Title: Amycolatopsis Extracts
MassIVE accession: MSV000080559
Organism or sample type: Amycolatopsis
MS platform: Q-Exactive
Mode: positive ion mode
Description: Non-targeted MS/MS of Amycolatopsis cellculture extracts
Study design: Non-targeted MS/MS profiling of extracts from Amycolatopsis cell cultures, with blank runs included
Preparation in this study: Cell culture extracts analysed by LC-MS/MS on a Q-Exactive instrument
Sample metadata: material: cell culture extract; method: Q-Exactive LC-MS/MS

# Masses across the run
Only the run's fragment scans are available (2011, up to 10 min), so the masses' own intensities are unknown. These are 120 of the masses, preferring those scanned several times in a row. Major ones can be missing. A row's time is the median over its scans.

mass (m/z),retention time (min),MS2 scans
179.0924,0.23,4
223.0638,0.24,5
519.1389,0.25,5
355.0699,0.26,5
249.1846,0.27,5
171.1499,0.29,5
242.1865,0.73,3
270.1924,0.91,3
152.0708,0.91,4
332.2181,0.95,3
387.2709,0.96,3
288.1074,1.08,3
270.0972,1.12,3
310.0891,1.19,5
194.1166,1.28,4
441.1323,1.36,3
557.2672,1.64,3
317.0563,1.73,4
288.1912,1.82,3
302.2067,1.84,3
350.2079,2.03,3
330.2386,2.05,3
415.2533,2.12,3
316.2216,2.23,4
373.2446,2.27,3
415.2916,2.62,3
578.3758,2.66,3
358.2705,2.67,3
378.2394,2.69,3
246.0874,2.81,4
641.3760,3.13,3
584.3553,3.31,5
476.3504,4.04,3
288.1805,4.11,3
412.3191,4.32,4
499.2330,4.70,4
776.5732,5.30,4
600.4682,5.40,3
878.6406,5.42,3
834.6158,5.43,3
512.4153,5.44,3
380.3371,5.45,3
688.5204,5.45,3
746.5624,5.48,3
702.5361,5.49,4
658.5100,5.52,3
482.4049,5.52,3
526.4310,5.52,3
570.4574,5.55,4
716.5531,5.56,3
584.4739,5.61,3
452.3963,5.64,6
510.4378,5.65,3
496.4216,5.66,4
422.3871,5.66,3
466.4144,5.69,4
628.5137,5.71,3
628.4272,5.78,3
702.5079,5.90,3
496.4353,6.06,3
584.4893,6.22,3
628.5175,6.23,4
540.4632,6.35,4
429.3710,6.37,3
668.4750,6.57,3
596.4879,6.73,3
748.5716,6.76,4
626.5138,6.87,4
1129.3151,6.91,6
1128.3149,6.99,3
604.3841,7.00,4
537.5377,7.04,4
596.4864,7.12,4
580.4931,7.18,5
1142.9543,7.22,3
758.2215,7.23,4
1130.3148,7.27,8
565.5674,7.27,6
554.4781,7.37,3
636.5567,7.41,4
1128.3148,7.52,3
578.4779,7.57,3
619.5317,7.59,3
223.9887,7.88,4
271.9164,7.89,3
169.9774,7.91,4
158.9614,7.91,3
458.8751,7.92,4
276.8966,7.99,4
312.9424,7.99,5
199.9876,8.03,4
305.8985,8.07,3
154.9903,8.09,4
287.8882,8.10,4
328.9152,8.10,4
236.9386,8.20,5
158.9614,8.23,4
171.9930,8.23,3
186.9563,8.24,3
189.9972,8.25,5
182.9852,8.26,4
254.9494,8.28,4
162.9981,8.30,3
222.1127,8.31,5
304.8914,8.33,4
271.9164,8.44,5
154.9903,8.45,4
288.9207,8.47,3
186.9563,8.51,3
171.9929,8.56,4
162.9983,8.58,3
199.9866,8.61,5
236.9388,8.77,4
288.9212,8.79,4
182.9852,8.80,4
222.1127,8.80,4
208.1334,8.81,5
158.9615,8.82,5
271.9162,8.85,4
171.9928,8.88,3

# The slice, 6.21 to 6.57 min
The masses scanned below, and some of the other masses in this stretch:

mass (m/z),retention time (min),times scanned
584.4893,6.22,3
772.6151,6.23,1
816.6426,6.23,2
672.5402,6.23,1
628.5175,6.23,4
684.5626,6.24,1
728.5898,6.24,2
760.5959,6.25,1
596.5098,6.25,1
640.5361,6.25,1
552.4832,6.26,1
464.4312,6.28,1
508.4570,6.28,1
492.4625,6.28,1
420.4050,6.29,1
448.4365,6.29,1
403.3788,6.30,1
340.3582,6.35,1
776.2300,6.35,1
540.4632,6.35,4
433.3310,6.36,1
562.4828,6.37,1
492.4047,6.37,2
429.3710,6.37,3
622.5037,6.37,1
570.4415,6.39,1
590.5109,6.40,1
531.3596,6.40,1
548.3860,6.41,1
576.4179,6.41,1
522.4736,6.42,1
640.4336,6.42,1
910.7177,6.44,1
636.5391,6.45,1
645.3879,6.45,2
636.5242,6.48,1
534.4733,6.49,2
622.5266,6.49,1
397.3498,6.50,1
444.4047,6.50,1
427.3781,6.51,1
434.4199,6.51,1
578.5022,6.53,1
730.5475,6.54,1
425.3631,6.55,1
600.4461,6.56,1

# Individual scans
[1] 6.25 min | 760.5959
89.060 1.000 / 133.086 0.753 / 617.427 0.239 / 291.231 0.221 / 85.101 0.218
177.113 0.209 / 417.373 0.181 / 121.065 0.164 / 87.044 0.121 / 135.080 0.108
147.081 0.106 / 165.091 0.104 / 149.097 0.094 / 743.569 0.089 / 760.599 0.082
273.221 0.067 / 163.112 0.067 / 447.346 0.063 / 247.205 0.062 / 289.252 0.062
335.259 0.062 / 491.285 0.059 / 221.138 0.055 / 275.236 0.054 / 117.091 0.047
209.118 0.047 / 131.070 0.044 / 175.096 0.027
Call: Ion C42H82NO10+, likely [M+NH4]+ of C42H78O10; structure open. A better scan would help confirm this.
Fragment ions:
85.101 = C6H13+
87.044 = C4H7O2+
117.091 = C6H13O2+
121.065 = C8H9O+
131.070 = C6H11O3+
135.080 = C9H11O+
147.081 = C10H11O+
149.097 = C10H13O+
163.112 = C11H15O+
165.091 = C10H13O2+
209.118 = C12H17O3+
247.205 = C17H27O+
273.221 = C19H29O+
275.236 = C19H31O+
289.252 = C20H33O+
291.231 = C19H31O2+
335.259 = C21H35O3+
417.373 = C28H49O2+
491.285 = C24H43O10+
617.427 = C33H61O10+ (loss of C9H21N)
743.569 = C42H79O10+ (loss of NH3)
760.599 = precursor
Possible structures for C42H78O10 [M+NH4]+ (probability):
CCCCCCCCCCCCCCCCCCc1ccc(OCCOCCOCCOCCOCCOCCOCCOCCOCCO)cc1 0.10
CCCCCCCCCc1cccc(CCCCCCCCC)c1OCCOCCOCCOCCOCCOCCOCCOCCOCCO 0.05
CCCCCCCCCc1ccc(OCCOCCOCCOCCOCCOCCOCCOCCOCCO)c(CCCCCCCCC)c1 0.05
not listed 0.80

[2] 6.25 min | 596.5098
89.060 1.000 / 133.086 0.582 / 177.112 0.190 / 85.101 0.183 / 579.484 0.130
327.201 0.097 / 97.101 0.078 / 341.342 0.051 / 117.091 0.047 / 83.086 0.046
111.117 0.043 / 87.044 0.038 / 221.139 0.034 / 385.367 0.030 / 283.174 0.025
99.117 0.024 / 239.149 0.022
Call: [M+NH4]+ of C32H66O8; a weak lead is CCCCCCCCCCCCCCCCCCOCCOCCOCCOCCOCCOCCOCCO or something close to it.
Fragment ions:
83.086 = C6H11+
85.101 = C6H13+
97.101 = C7H13+
111.117 = C8H15+
117.091 = C6H13O2+
327.201 = C14H31O8+
579.484 = C32H67O8+ (loss of NH3)

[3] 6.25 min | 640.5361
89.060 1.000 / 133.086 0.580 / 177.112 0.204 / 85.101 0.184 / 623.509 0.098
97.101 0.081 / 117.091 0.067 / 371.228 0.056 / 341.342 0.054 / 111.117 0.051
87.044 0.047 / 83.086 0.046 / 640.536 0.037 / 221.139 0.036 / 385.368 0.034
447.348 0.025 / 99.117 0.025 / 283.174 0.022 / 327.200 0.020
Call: [M+NH4]+ of C34H70O9; a weak lead is CCCCCCCCCCCCCCCCCCOCCOCCOCCOCCOCCOCCOCCOCCO or something close to it. Likely class: Organooxygen compounds.
Fragment ions:
83.086 = C6H11+
85.101 = C6H13+
87.044 = C4H7O2+
97.101 = C7H13+
111.117 = C8H15+
117.091 = C6H13O2+
341.342 = C22H45O2+
371.228 = C16H35O9+
623.509 = C34H71O9+ (loss of NH3)
640.536 = precursor

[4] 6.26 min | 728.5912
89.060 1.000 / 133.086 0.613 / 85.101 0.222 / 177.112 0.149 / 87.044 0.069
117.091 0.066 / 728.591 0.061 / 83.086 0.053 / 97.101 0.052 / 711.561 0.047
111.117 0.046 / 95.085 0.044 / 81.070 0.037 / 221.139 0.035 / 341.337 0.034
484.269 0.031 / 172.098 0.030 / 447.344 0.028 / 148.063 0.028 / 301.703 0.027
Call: [M+NH4]+ of C38H78O11; a weak lead is CCCCCCCCCCCCCCCCCCOCCOCCOCCOCCOCCOCCOCCOCCOCCOCCO or something close to it. Likely class: Organooxygen compounds.
Fragment ions:
83.086 = C6H11+
85.101 = C6H13+
87.044 = C4H7O2+
95.085 = C7H11+
97.101 = C7H13+
111.117 = C8H15+
117.091 = C6H13O2+
711.561 = C38H79O11+ (loss of NH3)
728.591 = precursor

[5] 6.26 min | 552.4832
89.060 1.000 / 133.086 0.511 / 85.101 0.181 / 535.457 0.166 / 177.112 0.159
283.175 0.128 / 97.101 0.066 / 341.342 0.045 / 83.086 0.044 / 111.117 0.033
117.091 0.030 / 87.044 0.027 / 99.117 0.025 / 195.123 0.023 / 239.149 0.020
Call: [M+NH4]+ of C30H62O7; a weak lead is CCCCCCCCCCCCCCCCCCOCCOCCOCCOCCOCCOCCO or something close to it.
Fragment ions:
83.086 = C6H11+
85.101 = C6H13+
97.101 = C7H13+
283.175 = C12H27O7+
535.457 = C30H63O7+ (loss of NH3)

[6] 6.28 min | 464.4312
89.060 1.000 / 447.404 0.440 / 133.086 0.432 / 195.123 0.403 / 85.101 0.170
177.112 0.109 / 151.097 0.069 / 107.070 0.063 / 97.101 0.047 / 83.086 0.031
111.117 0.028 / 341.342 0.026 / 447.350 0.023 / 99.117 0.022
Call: [M+NH4]+ of C26H54O5; a weak lead is 2-[2-[2-(2-octadecoxyethoxy)ethoxy]ethoxy]ethanol, CCCCCCCCCCCCCCCCCCOCCOCCOCCOCCO or something close to it. Likely class: Organooxygen compounds.
Fragment ions:
85.101 = C6H13+
97.101 = C7H13+
107.070 = C4H11O3+
151.097 = C6H15O4+
195.123 = C8H19O5+
447.404 = C26H55O5+ (loss of NH3)

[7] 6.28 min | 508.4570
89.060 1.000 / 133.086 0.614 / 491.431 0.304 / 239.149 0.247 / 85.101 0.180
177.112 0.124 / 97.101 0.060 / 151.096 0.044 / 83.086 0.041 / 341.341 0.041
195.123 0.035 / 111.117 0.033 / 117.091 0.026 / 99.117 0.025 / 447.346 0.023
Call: [M+NH4]+ of C28H58O6; a weak lead is 2-[2-[2-[2-(2-octadecoxyethoxy)ethoxy]ethoxy]ethoxy]ethanol, CCCCCCCCCCCCCCCCCCOCCOCCOCCOCCOCCO or something close to it. Likely class: Organooxygen compounds.
Fragment ions:
83.086 = C6H11+
85.101 = C6H13+
97.101 = C7H13+
151.096 = C6H15O4+
239.149 = C10H23O6+
491.431 = C28H59O6+ (loss of NH3)

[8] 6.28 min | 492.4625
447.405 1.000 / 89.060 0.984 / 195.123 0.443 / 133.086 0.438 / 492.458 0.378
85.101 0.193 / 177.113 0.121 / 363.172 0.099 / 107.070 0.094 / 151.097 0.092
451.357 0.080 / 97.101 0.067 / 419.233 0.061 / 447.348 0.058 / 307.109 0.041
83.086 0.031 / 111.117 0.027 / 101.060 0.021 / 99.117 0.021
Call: [M+NH4]+ of C28H58O5; a weak lead is 2-[2-[2-(2-icosoxyethoxy)ethoxy]ethoxy]ethanol, CCCCCCCCCCCCCCCCCCCCOCCOCCOCCOCCO or something close to it.
Fragment ions:
85.101 = C6H13+
97.101 = C7H13+
107.070 = C4H11O3+
151.097 = C6H15O4+
195.123 = C8H19O5+
447.405 = C26H55O5+ (loss of C2H7N)
492.458 = precursor

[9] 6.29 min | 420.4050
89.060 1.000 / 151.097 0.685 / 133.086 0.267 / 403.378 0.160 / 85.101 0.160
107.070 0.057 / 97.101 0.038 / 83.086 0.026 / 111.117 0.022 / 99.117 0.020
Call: [M+NH4]+ of C24H50O4; a weak lead is 2-[2-(2-octadecoxyethoxy)ethoxy]ethanol, CCCCCCCCCCCCCCCCCCOCCOCCOCCO or something close to it.
Fragment ions:
85.101 = C6H13+
107.070 = C4H11O3+
151.097 = C6H15O4+
403.378 = C24H51O4+ (loss of NH3)

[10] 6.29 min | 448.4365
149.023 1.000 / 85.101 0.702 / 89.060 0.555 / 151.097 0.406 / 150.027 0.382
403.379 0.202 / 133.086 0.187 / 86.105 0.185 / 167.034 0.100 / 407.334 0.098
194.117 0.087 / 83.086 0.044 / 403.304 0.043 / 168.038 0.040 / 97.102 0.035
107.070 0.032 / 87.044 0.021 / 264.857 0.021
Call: Mass differences fit C2H7N to 403.379. By mass alone: 89.060 C4H9O2+, 85.101 C6H13+.

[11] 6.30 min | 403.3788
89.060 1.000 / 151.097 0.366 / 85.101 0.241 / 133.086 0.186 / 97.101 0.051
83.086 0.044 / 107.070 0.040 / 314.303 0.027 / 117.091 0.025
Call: Elutes with scan 9, and together they fit one molecule, C24H50O4, as [M+NH4]+ there and [M+H]+ here. [M+H]+ of C24H50O4; a weak lead is 2-[2-(2-octadecoxyethoxy)ethoxy]ethanol, CCCCCCCCCCCCCCCCCCOCCOCCOCCO or something close to it. Likely class: Organooxygen compounds.
Fragment ions:
83.086 = C6H11+
85.101 = C6H13+
97.101 = C7H13+
151.097 = C6H15O4+

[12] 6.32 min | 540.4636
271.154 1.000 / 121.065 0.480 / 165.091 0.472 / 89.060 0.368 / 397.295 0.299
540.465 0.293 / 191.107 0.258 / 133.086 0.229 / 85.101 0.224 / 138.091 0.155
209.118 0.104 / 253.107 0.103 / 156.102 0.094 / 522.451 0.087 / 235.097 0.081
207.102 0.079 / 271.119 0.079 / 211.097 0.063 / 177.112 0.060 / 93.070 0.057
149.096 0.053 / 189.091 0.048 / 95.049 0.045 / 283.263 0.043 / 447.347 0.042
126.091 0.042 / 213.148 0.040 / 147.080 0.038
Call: Ion C32H62NO5+, likely [M+NH4]+ of C32H58O5; structure open.
Fragment ions:
85.101 = C6H13+
93.070 = C7H9+
95.049 = C6H7O+
121.065 = C8H9O+
149.096 = C10H13O+
156.102 = C8H14NO2+
165.091 = C10H13O2+
189.091 = C12H13O2+
191.107 = C12H15O2+
207.102 = C12H15O3+
209.118 = C12H17O3+
211.097 = C11H15O4+
213.148 = C12H21O3+
271.154 = C14H23O5+
283.263 = C18H35O2+
397.295 = C23H41O5+ (loss of C9H21N)
522.451 = C32H60NO4+ (loss of H2O)
540.465 = precursor

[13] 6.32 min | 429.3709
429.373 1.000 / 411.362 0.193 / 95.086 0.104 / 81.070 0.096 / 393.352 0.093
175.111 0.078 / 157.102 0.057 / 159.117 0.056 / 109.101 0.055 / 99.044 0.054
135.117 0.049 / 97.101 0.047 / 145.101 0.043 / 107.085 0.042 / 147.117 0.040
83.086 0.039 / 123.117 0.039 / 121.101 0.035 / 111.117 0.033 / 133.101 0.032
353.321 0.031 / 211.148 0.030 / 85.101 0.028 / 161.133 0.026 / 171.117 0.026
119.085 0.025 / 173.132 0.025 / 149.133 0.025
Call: [M+H]+ of C29H48O2; a weak lead is CCC(CCC(C)C1CCC2C3C(=O)C=C4CC(O)CCC4(C)C3CCC12C)C(C)C or something close to it. Likely class: Steroids and steroid derivatives.
Fragment ions:
81.070 = C6H9+
83.086 = C6H11+
85.101 = C6H13+
95.086 = C7H11+
97.101 = C7H13+
99.044 = C5H7O2+
107.085 = C8H11+
109.101 = C8H13+
111.117 = C8H15+
119.085 = C9H11+
121.101 = C9H13+
123.117 = C9H15+
133.101 = C10H13+
135.117 = C10H15+
145.101 = C11H13+
147.117 = C11H15+
149.133 = C11H17+
157.102 = C12H13+
159.117 = C12H15+
161.133 = C12H17+
171.117 = C13H15+
173.132 = C13H17+
175.111 = C12H15O+
211.148 = C16H19+
353.321 = C26H41+ (loss of C3H8O2)
393.352 = C29H45+ (loss of 2 H2O)
411.362 = C29H47O+ (loss of H2O)
429.373 = precursor
Possible structures for C29H48O2 [M+H]+ (probability):
CCC(CCC(C)C1CCC2C3C(=O)C=C4CC(O)CCC4(C)C3CCC12C)C(C)C 0.24
6alpha-hydroxystigmast-4-en-3-one, CCC(CCC(C)C1CCC2C3CC(O)C4=CC(=O)CCC4(C)C3CCC12C)C(C)C 0.10
CCC(CCC(C)C1CCC2C3C(C=O)=C4CC(O)CCC4(C)C3CCC12C)C(C)C 0.05
not listed 0.61

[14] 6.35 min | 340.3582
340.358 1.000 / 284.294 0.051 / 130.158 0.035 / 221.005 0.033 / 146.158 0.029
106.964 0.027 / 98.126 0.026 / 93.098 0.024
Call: Tentative composition C22H46NO+.

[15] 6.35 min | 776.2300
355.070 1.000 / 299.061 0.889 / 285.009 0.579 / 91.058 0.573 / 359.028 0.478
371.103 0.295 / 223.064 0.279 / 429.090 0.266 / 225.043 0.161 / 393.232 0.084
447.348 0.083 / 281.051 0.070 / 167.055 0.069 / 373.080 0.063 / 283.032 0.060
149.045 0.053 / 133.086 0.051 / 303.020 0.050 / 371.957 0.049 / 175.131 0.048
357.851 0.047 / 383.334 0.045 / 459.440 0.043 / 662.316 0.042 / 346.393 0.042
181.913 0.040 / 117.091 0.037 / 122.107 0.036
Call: Likely siloxane background ion.

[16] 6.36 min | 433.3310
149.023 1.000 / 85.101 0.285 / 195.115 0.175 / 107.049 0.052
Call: Ion C27H45O4+, likely [M+H]+ of C27H44O4; structure open.
Fragment ions:
85.101 = C6H13+
107.049 = C7H7O+
149.023 = C8H5O3+

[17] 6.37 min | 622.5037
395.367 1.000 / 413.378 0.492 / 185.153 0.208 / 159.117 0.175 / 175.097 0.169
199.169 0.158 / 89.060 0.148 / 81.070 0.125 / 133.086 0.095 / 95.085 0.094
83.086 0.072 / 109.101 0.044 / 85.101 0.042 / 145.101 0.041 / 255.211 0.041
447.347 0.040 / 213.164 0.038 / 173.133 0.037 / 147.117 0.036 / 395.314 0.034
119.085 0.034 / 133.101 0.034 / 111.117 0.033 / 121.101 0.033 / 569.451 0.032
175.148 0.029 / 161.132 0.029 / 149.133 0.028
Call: By mass alone: 159.117 C12H15+, 95.085 C7H11+, 89.060 C4H9O2+, 83.086 C6H11+, 81.070 C6H9+.

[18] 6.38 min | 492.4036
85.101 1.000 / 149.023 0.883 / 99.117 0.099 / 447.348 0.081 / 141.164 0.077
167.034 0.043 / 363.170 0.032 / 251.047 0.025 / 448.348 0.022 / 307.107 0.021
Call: Ion C30H54NO4+, likely [M+NH4]+ of C30H50O4; structure open. Likely class: Benzene and substituted derivatives.
Fragment ions:
85.101 = C6H13+
99.117 = C7H15+
141.164 = C10H21+
149.023 = C8H5O3+
167.034 = C8H7O4+
447.348 = C28H47O4+ (loss of C2H7N)
Possible structures for C30H50O4 [M+NH4]+ (probability):
Diundecyl phthalate, CCCCCCCCCCCOC(=O)c1ccccc1C(=O)OCCCCCCCCCCC 0.04
bis(9-methyldecyl) benzene-1,4-dicarboxylate, CC(C)CCCCCCCCOC(=O)c1ccc(C(=O)OCCCCCCCCC(C)C)cc1 0.03
CCCCCCCCCCCCOC(=O)c1ccc(C(=O)OCCCCCCCCCC)cc1 (in silico) 0.03
not listed 0.90

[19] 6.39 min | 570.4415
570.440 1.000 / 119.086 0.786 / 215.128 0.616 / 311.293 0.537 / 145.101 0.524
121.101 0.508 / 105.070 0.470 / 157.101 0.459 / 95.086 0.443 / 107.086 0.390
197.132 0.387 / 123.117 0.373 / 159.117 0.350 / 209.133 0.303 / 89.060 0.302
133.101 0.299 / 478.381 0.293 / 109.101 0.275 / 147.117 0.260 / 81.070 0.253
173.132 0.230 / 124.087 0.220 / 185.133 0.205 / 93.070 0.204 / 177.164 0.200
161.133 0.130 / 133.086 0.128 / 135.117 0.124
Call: By mass alone: 173.132 C13H17+, 161.133 C12H17+, 159.117 C12H15+, 157.101 C12H13+, 147.117 C11H15+, 145.101 C11H13+, 135.117 C10H15+, 133.101 C10H13+, 124.087 C6H10N3+, 123.117 C9H15+, 121.101 C9H13+, 119.086 C9H11+, 109.101 C8H13+, 107.086 C8H11+, 105.070 C8H9+, 95.086 C7H11+, 93.070 C7H9+, 89.060 C4H9O2+, 81.070 C6H9+.

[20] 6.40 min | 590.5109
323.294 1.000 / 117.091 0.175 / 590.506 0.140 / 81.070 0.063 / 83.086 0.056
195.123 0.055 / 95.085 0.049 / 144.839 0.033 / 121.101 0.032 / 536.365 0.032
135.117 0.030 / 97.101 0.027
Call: Candidate ion formulas, none certain: C32H68N3O6+ 0.16. By mass alone: 117.091 C6H13O2+, 83.086 C6H11+, 81.070 C6H9+.

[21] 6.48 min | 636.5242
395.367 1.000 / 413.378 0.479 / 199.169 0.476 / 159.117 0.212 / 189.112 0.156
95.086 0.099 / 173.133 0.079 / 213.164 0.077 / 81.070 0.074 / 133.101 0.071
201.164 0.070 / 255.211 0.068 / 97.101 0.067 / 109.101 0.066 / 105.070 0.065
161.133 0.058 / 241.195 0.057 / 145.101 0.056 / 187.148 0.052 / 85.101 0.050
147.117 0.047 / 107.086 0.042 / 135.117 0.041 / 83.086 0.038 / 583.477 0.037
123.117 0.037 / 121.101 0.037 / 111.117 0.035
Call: Tentative composition C38H70NO6+.
Fragment ions:
81.070 = C6H9+
85.101 = C6H13+
95.086 = C7H11+
97.101 = C7H13+
105.070 = C8H9+
107.086 = C8H11+
109.101 = C8H13+
133.101 = C10H13+
135.117 = C10H15+
145.101 = C11H13+
147.117 = C11H15+
159.117 = C12H15+
161.133 = C12H17+
173.133 = C13H17+
187.148 = C14H19+
189.112 = C9H17O4+
199.169 = C12H23O2+
201.164 = C15H21+
213.164 = C16H21+
241.195 = C18H25+
255.211 = C19H27+
413.378 = C29H49O+

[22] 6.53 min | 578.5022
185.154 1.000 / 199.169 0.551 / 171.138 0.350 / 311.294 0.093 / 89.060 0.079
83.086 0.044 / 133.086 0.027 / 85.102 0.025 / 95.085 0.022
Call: Ion C32H68NO7+, likely [M+NH4]+ of C32H64O7; structure open. Likely class: Fatty Acyls.
Fragment ions:
83.086 = C6H11+
171.138 = C10H19O2+
185.154 = C11H21O2+
199.169 = C12H23O2+
311.294 = C20H39O2+
Possible structures for C32H64O7 [M+NH4]+ (probability):
CCCCCCCCCCCCCOCCOCCOCCOCCOCCOC(=O)CCCCCCCC 0.24
CCCCCCCCCCCCOCCOCCOCCOCCOCCOC(=O)CCCCCCCCC 0.09
not listed 0.67

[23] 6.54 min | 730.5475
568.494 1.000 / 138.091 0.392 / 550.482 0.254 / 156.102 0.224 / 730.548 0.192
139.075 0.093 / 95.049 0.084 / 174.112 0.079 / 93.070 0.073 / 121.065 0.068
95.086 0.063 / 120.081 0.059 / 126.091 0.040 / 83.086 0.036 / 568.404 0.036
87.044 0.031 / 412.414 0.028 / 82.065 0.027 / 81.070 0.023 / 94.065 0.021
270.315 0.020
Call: Likely the lipid HexCer 34:2;O4 (C40H75NO10, [M+H]+).
Fragment ions:
93.070 = C7H9+
95.049 = C6H7O+
95.086 = C7H11+
120.081 = C8H10N+
121.065 = C8H9O+
138.091 = C8H12NO+
139.075 = C8H11O2+
156.102 = C8H14NO2+
174.112 = C8H16NO3+
550.482 = C34H64NO4+ (loss of C6H12O6)
568.494 = C34H66NO5+ (loss of C6H10O5)
730.548 = precursor

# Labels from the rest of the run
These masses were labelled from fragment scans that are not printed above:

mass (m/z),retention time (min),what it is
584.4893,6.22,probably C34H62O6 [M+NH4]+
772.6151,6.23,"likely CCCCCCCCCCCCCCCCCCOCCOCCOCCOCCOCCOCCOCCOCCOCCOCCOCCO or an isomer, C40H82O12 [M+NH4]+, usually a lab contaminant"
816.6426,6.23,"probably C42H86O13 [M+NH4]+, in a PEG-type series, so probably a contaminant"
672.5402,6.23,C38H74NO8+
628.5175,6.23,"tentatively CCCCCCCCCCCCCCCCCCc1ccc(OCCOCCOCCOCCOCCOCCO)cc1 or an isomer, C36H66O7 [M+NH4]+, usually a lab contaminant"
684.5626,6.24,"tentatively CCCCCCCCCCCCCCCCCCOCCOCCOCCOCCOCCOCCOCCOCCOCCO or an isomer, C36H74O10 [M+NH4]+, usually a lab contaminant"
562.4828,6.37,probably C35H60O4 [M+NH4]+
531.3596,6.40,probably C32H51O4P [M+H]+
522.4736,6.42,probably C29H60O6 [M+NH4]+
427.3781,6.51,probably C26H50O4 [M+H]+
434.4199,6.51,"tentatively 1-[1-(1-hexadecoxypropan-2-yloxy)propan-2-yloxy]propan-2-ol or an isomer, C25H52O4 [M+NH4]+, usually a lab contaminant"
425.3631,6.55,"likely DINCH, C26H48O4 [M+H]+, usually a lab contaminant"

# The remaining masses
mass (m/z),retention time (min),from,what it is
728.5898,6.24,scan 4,"tentatively CCCCCCCCCCCCCCCCCCOCCOCCOCCOCCOCCOCCOCCOCCOCCOCCO or an isomer, C38H78O11 [M+NH4]+, usually a lab contaminant"
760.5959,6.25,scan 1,probably C42H78O10 [M+NH4]+
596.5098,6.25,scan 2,"tentatively CCCCCCCCCCCCCCCCCCOCCOCCOCCOCCOCCOCCOCCO or an isomer, C32H66O8 [M+NH4]+, usually a lab contaminant"
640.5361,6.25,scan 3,"tentatively CCCCCCCCCCCCCCCCCCOCCOCCOCCOCCOCCOCCOCCOCCO or an isomer, C34H70O9 [M+NH4]+, usually a lab contaminant"
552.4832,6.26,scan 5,"tentatively CCCCCCCCCCCCCCCCCCOCCOCCOCCOCCOCCOCCO or an isomer, C30H62O7 [M+NH4]+, usually a lab contaminant"
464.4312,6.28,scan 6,"tentatively 2-[2-[2-(2-octadecoxyethoxy)ethoxy]ethoxy]ethanol or an isomer, C26H54O5 [M+NH4]+, usually a lab contaminant"
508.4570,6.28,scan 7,"tentatively 2-[2-[2-[2-(2-octadecoxyethoxy)ethoxy]ethoxy]ethoxy]ethanol or an isomer, C28H58O6 [M+NH4]+, usually a lab contaminant"
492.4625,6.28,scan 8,"tentatively 2-[2-[2-(2-icosoxyethoxy)ethoxy]ethoxy]ethanol or an isomer, C28H58O5 [M+NH4]+, usually a lab contaminant"
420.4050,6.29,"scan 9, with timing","probably [M+NH4]+ of the molecule that gives 403.3788 (tentatively 2-[2-(2-octadecoxyethoxy)ethoxy]ethanol or an isomer), usually a lab contaminant"
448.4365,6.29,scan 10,unassigned
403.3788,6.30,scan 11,"tentatively 2-[2-(2-octadecoxyethoxy)ethoxy]ethanol or an isomer, C24H50O4 [M+H]+, usually a lab contaminant"
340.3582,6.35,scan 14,tentatively C22H46NO+
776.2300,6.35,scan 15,probably a siloxane background ion
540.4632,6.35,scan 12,probably C32H58O5 [M+NH4]+
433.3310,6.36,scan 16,probably C27H44O4 [M+H]+
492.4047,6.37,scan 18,probably C30H50O4 [M+NH4]+
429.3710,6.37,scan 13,"tentatively CCC(CCC(C)C1CCC2C3C(=O)C=C4CC(O)CCC4(C)C3CCC12C)C(C)C or an isomer, C29H48O2 [M+H]+"
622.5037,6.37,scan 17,unassigned
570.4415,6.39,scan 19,unassigned
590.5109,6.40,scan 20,unassigned
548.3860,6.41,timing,probably [M+NH4]+ of the molecule that gives 531.3596 (C32H51O4P)
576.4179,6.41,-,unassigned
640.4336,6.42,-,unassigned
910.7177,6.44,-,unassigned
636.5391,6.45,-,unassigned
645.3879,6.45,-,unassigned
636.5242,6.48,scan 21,tentatively C38H70NO6+
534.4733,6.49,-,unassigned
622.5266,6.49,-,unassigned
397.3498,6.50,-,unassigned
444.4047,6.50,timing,probably [M+NH4]+ of the molecule that gives 427.3781 (C26H50O4)
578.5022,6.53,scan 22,probably C32H64O7 [M+NH4]+
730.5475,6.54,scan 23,"likely HexCer 34:2;O4, C40H75NO10 [M+H]+"
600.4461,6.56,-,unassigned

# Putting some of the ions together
- At 6.30 min, 2 masses probably come from one molecule, tentatively 2-[2-(2-octadecoxyethoxy)ethoxy]ethanol or an isomer (C24H50O4), usually a lab contaminant: 403.3788 [M+H]+ and 420.4050 [M+NH4]+.
- At 6.40 min, 2 masses probably come from one molecule, C32H51O4P: 531.3596 [M+H]+ and 548.3860 [M+NH4]+.
- At 6.51 min, 2 masses probably come from one molecule, C26H50O4: 427.3781 [M+H]+ and 444.4047 [M+NH4]+.